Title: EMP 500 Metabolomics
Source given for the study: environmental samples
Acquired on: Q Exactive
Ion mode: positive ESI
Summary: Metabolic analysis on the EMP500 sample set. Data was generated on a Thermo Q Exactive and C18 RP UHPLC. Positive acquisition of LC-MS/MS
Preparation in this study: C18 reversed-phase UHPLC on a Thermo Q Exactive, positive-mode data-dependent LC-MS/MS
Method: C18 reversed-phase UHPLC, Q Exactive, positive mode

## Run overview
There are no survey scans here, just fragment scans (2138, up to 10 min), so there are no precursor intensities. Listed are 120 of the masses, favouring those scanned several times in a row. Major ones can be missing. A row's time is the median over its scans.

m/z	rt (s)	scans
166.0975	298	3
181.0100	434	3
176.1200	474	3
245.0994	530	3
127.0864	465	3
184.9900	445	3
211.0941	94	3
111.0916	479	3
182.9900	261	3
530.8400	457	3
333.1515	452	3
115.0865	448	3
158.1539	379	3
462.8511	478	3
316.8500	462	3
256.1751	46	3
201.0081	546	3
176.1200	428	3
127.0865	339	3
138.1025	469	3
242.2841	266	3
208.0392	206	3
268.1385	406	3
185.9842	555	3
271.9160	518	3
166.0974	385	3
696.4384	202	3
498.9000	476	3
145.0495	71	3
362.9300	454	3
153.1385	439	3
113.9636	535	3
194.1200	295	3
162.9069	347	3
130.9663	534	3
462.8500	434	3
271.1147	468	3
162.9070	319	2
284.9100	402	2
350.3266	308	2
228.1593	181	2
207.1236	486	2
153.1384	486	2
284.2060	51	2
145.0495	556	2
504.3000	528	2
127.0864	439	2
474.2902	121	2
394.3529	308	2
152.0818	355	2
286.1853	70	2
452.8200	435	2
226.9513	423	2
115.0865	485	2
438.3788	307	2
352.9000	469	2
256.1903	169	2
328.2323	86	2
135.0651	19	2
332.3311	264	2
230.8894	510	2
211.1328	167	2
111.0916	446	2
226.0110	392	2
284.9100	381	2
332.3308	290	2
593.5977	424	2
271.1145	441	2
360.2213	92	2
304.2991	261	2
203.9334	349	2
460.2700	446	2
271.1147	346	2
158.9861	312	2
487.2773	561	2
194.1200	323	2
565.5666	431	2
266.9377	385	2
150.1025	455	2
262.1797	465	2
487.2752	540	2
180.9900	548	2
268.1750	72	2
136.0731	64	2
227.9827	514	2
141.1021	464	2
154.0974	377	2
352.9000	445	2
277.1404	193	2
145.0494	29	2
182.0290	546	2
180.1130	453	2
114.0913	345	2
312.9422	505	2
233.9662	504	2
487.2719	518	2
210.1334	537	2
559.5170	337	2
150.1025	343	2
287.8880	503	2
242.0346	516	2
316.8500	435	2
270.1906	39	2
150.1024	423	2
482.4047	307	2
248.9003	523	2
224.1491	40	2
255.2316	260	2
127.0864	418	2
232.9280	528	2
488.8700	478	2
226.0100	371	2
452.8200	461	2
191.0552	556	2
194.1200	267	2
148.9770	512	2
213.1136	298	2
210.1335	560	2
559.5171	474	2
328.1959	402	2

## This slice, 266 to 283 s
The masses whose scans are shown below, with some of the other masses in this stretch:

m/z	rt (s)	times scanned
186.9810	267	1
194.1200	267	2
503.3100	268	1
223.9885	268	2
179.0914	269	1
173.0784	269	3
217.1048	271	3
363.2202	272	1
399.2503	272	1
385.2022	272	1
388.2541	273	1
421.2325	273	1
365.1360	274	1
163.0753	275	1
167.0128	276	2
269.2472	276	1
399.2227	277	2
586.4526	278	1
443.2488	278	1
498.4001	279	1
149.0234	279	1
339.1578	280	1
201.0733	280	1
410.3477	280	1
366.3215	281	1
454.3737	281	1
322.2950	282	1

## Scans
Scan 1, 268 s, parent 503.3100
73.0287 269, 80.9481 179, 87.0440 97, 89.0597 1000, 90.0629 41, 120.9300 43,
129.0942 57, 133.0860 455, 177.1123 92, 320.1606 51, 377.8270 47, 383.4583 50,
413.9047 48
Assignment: By mass alone: 89.0597 C4H9O2+, 87.0440 C4H7O2+, 73.0287 C3H5O2+. Ranked ion formulas (unconfirmed): C28H43N2O6+ 0.16.

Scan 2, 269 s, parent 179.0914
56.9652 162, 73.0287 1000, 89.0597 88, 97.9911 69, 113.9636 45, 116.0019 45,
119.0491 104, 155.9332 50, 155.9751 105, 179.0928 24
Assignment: Best ion formula, uncertain: C7H15O5+. (p = 0.63).
Possible structures for C7H14O5 [M+H]+ (probability): 2-[2-(2-hydroxyethoxy)ethoxy]ethyl formate, O=COCCOCCOCCO: 0.40; something else: 0.60
Annotated peaks: 73.0287 = C3H5O2+; 89.0597 = C4H9O2+; 179.0928 = C7H15O5+ (precursor)

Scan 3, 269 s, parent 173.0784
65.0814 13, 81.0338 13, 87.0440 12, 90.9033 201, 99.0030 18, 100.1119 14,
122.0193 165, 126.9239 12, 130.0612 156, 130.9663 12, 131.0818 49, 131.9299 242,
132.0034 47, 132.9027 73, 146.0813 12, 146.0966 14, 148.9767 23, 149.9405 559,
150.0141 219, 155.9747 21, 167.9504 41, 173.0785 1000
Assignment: Best ion formula, uncertain: C6H14NaO4+. This scan alone may not settle the call. Much of the strong signal is not assigned to this ion.

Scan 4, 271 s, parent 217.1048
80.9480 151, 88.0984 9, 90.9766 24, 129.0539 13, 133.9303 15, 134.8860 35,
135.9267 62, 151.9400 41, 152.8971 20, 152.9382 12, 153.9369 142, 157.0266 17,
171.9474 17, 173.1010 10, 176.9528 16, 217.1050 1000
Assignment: Likely inorganic or metal-containing ion. (p = 0.80)

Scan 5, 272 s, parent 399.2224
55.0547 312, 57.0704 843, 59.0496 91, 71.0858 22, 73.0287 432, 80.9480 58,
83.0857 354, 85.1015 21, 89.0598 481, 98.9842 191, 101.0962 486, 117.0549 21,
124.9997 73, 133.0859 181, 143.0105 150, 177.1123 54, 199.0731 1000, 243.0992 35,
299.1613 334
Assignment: C17H35O10+; most likely C17H34O10 as [M+H]+. No structure assigned. This scan alone may not settle the call. (p = 0.75).
Annotated peaks: 55.0547 = C4H7+; 57.0704 = C4H9+; 59.0496 = C3H7O+; 73.0287 = C3H5O2+; 83.0857 = C6H11+; 89.0598 = C4H9O2+; 101.0962 = C6H13O+; 177.1123 = C8H17O4+

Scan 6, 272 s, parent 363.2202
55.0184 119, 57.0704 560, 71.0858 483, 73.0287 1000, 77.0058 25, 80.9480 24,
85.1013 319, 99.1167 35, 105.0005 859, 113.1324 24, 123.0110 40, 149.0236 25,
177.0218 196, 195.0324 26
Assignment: Best ion formula, uncertain: C18H35O5S+. (p = 0.80).
Possible structures for C18H34O5S [M+H]+ (probability): CCCCCCCCCCCCOC(=O)CCS(=O)CCC(=O)O (in silico): 0.17; something else: 0.83
Annotated peaks: 55.0184 = C3H3O+; 57.0704 = C4H9+; 71.0858 = C5H11+; 73.0287 = C3H5O2+; 85.1013 = C6H13+; 105.0005 = C3H5O2S+; 123.0110 = C3H7O3S+; 177.0218 = C6H9O4S+

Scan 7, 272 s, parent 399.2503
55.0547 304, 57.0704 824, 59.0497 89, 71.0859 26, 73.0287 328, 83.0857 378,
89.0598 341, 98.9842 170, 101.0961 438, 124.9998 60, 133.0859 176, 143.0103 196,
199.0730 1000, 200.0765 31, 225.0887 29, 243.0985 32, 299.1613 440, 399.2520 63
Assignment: Tri(butoxyethyl)phosphate, CCCCOCCOP(=O)(OCCOCCCC)OCCOCCCC; C18H39O7P, [M+H]+. No standard was run. (p = 0.95). Class: Organic phosphoric acids and derivatives.
Possible structures for C18H39O7P [M+H]+ (probability): Tri(butoxyethyl)phosphate, CCCCOCCOP(=O)(OCCOCCCC)OCCOCCCC: 0.95; something else: 0.05
Annotated peaks: 55.0547 = C4H7+; 57.0704 = C4H9+ (*CCCC); 59.0497 = C3H7O+; 73.0287 = C3H5O2+; 83.0857 = C6H11+; 89.0598 = C4H9O2+; 98.9842 = H4O4P+; 101.0961 = C6H13O+ (*CCOCCCC); 124.9998 = C2H6O4P+; 143.0103 = C2H8O5P+; 199.0730 = C6H16O5P+; 299.1613 = C12H28O6P+ (*OP(=O)(OCCOCCCC)OCCOCCCC); 399.2520 = C18H40O7P+ (precursor)

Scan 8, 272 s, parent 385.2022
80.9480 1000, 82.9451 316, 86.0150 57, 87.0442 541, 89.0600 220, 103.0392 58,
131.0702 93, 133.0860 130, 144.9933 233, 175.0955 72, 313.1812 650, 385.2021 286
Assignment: Best ion formula, uncertain: C18H34NaO5S+. This scan alone may not settle the call. (p = 0.69).
Annotated peaks: 87.0442 = C4H7O2+; 103.0392 = C4H7O3+; 131.0702 = C6H11O3+; 144.9933 = C3H6NaO3S+; 175.0955 = C8H15O4+; 313.1812 = C15H30NaO3S+; 385.2021 = C18H34NaO5S+ (precursor)

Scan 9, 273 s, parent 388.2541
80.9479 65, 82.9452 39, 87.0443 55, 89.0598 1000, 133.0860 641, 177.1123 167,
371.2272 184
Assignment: [M+NH4]+ of C16H34O9, probably Octaethylene glycol, OCCOCCOCCOCCOCCOCCOCCOCCO. (p = 0.90).
Possible structures for C16H34O9 [M+NH4]+ (probability): Octaethylene glycol, OCCOCCOCCOCCOCCOCCOCCOCCO: 0.90; something else: 0.10
Annotated peaks: 87.0443 = C4H7O2+; 89.0598 = C4H9O2+ (*CCOCCO); 177.1123 = C8H17O4+ (*CCOCCOCCOCCO); 371.2272 = C16H35O9+

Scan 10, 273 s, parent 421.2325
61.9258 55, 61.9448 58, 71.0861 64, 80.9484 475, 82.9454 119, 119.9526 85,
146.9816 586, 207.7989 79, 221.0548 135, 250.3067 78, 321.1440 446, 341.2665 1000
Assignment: Elutes with scan 7, and together they fit one molecule, C18H39O7P, as [M+H]+ there and [M+Na]+ here. Going by this scan only: Neutral losses: HPO3 to 341.2665. By mass alone: 71.0861 C5H11+.

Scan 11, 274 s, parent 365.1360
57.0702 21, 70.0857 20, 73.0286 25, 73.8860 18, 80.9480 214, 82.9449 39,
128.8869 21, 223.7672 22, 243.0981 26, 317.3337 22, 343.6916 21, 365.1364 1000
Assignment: Best ion formula, uncertain: C20H22NaO5+. This scan alone may not settle the call.

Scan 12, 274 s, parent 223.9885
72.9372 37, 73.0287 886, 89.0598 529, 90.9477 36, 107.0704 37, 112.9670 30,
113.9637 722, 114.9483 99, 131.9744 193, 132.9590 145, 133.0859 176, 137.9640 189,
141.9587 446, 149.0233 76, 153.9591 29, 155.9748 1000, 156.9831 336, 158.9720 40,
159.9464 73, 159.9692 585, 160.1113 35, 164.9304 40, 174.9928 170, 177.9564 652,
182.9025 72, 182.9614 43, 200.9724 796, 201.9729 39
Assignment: Likely inorganic or metal-containing ion. (p = 0.80)

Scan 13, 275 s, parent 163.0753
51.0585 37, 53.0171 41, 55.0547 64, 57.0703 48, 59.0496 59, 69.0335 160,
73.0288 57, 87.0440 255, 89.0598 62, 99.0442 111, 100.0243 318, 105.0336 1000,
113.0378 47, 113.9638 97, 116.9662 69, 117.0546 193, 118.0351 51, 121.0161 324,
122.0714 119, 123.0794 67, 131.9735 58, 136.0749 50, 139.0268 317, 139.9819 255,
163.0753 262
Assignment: Best ion formula, uncertain: C10H11O2+. Possibly formed in the source. (p = 0.89).
Annotated peaks: 55.0547 = C4H7+; 59.0496 = C3H7O+; 69.0335 = C4H5O+; 73.0288 = C3H5O2+; 87.0440 = C4H7O2+; 99.0442 = C5H7O2+; 105.0336 = C7H5O+; 113.0378 = C9H5+; 163.0753 = C10H11O2+ (precursor)

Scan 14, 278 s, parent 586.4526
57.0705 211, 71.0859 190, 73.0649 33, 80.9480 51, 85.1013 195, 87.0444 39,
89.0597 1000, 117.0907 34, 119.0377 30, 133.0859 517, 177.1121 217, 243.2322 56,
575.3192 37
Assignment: Tentatively CCCCCCCCCCCOCCOCCOCCOCCOCCOCCOCCOCCOCCO or a related isomer (C29H60O10, [M+NH4]+). (p = 0.53).
Annotated peaks: 57.0705 = C4H9+; 71.0859 = C5H11+; 85.1013 = C6H13+; 89.0597 = C4H9O2+; 177.1121 = C8H17O4+; 243.2322 = C15H31O2+

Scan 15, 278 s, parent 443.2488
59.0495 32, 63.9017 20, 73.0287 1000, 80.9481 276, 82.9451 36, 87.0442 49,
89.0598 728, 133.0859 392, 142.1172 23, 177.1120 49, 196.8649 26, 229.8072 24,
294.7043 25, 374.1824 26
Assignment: C19H39O11+; most likely C19H38O11 as [M+H]+. No structure assigned. (p = 0.75).
Possible structures for C19H38O11 [M+H]+ (probability): O=COCCOCCOCCOCCOCCOCCOCCOCCOCCO (in silico): 0.17; O=C(O)CCOCCOCCOCCOCCOCCOCCOCCOCCO: 0.05; something else: 0.78
Annotated peaks: 73.0287 = C3H5O2+; 87.0442 = C4H7O2+; 89.0598 = C4H9O2+; 177.1120 = C8H17O4+

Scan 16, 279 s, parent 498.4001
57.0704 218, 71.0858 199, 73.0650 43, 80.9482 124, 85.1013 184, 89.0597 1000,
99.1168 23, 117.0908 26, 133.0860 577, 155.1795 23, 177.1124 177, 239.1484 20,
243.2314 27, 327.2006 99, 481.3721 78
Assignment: Tentatively CCCCCCCCCCCOCCOCCOCCOCCOCCOCCOCCO or a related isomer (C25H52O8, [M+NH4]+). (p = 0.70).
Annotated peaks: 57.0704 = C4H9+; 71.0858 = C5H11+; 73.0650 = C4H9O+; 85.1013 = C6H13+; 89.0597 = C4H9O2+; 177.1124 = C8H17O4+; 327.2006 = C14H31O8+; 481.3721 = C25H53O8+

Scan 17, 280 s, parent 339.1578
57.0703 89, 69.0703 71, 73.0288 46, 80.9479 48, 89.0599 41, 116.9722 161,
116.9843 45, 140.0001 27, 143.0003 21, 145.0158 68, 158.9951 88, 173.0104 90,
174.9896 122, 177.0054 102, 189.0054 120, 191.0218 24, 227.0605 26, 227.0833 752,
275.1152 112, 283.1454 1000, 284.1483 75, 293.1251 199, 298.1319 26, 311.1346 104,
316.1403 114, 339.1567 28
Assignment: By mass alone: 69.0703 C5H9+, 57.0703 C4H9+.

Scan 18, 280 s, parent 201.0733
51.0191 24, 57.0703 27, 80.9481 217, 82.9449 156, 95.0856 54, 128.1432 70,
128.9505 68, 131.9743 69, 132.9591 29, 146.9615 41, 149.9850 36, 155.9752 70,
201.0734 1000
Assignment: Likely inorganic or metal-containing ion. (p = 0.80)

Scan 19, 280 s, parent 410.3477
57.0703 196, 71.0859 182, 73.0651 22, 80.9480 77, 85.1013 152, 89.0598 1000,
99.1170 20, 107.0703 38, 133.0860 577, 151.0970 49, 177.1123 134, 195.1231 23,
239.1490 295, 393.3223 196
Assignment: Tentatively 2-[2-[2-[2-(2-undecoxyethoxy)ethoxy]ethoxy]ethoxy]ethanol, CCCCCCCCCCCOCCOCCOCCOCCOCCO or a related isomer (C21H44O6, [M+NH4]+). (p = 0.65). Class: Organooxygen compounds.
Annotated peaks: 57.0703 = C4H9+; 71.0859 = C5H11+; 85.1013 = C6H13+; 151.0970 = C6H15O4+; 239.1490 = C10H23O6+; 393.3223 = C21H45O6+

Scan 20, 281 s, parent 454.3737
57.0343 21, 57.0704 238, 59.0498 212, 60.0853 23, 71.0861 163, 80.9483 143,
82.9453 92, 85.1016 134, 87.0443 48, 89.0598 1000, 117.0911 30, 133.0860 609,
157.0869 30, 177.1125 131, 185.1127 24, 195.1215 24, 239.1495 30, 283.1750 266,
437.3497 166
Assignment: Tentatively CCCCCCCCCCCOCCOCCOCCOCCOCCOCCO or a related isomer (C23H48O7, [M+NH4]+). (p = 0.67).
Annotated peaks: 57.0704 = C4H9+; 59.0498 = C3H7O+; 71.0861 = C5H11+; 85.1016 = C6H13+; 87.0443 = C4H7O2+; 89.0598 = C4H9O2+; 177.1125 = C8H17O4+; 283.1750 = C12H27O7+

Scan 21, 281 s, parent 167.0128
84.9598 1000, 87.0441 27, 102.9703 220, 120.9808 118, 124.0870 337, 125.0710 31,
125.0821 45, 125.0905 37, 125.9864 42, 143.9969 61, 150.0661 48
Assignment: Probably not a sample metabolite as such: calcium adduct ion, CaC5H7N2O2+. (p = 0.89)

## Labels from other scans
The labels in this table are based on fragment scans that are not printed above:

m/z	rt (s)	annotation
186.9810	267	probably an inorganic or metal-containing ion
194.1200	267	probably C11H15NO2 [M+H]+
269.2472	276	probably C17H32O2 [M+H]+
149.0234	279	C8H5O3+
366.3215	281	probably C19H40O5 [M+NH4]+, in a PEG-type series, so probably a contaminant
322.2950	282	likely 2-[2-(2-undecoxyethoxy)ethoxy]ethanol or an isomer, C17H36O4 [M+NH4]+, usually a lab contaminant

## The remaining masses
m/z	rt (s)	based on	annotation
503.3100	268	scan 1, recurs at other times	unknown (perhaps background, or a peak's tail)
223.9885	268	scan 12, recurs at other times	probably an inorganic or metal-containing ion (perhaps background, or a peak's tail)
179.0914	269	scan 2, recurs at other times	tentatively C7H15O5+ (perhaps background, or a peak's tail)
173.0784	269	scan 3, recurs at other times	tentatively C6H14NaO4+ (the spectrum may be mixed) (perhaps background, or a peak's tail)
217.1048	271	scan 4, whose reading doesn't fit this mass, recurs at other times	unknown (perhaps background, or a peak's tail)
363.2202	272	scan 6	tentatively C18H35O5S+
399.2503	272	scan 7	Tri(butoxyethyl)phosphate, C18H39O7P [M+H]+, usually a lab contaminant
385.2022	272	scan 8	tentatively C18H34NaO5S+
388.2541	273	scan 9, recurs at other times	likely Octaethylene glycol, C16H34O9 [M+NH4]+, usually a lab contaminant (perhaps background, or a peak's tail)
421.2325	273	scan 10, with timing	probably [M+Na]+ of the molecule that gives 399.2503 (Tri(butoxyethyl)phosphate), usually a lab contaminant
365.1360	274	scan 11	tentatively C20H22NaO5+
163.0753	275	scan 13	tentatively C10H11O2+
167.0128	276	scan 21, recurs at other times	probably a calcium adduct ion (perhaps background, or a peak's tail)
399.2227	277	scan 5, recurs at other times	probably C17H34O10 [M+H]+ (perhaps background, or a peak's tail)
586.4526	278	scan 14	tentatively CCCCCCCCCCCOCCOCCOCCOCCOCCOCCOCCOCCOCCO or an isomer, C29H60O10 [M+NH4]+, usually a lab contaminant
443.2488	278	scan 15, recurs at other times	probably C19H38O11 [M+H]+ (perhaps background, or a peak's tail)
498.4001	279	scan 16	tentatively CCCCCCCCCCCOCCOCCOCCOCCOCCOCCOCCO or an isomer, C25H52O8 [M+NH4]+, usually a lab contaminant
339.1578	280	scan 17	unknown
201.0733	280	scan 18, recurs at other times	probably an inorganic or metal-containing ion (perhaps background, or a peak's tail)
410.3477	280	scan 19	tentatively 2-[2-[2-[2-(2-undecoxyethoxy)ethoxy]ethoxy]ethoxy]ethanol or an isomer, C21H44O6 [M+NH4]+, usually a lab contaminant
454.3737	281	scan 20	tentatively CCCCCCCCCCCOCCOCCOCCOCCOCCOCCO or an isomer, C23H48O7 [M+NH4]+, usually a lab contaminant

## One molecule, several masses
- At 272 s, 2 masses probably come from one molecule, Tri(butoxyethyl)phosphate (C18H39O7P), usually a lab contaminant: 399.2503 [M+H]+ and 421.2325 [M+Na]+.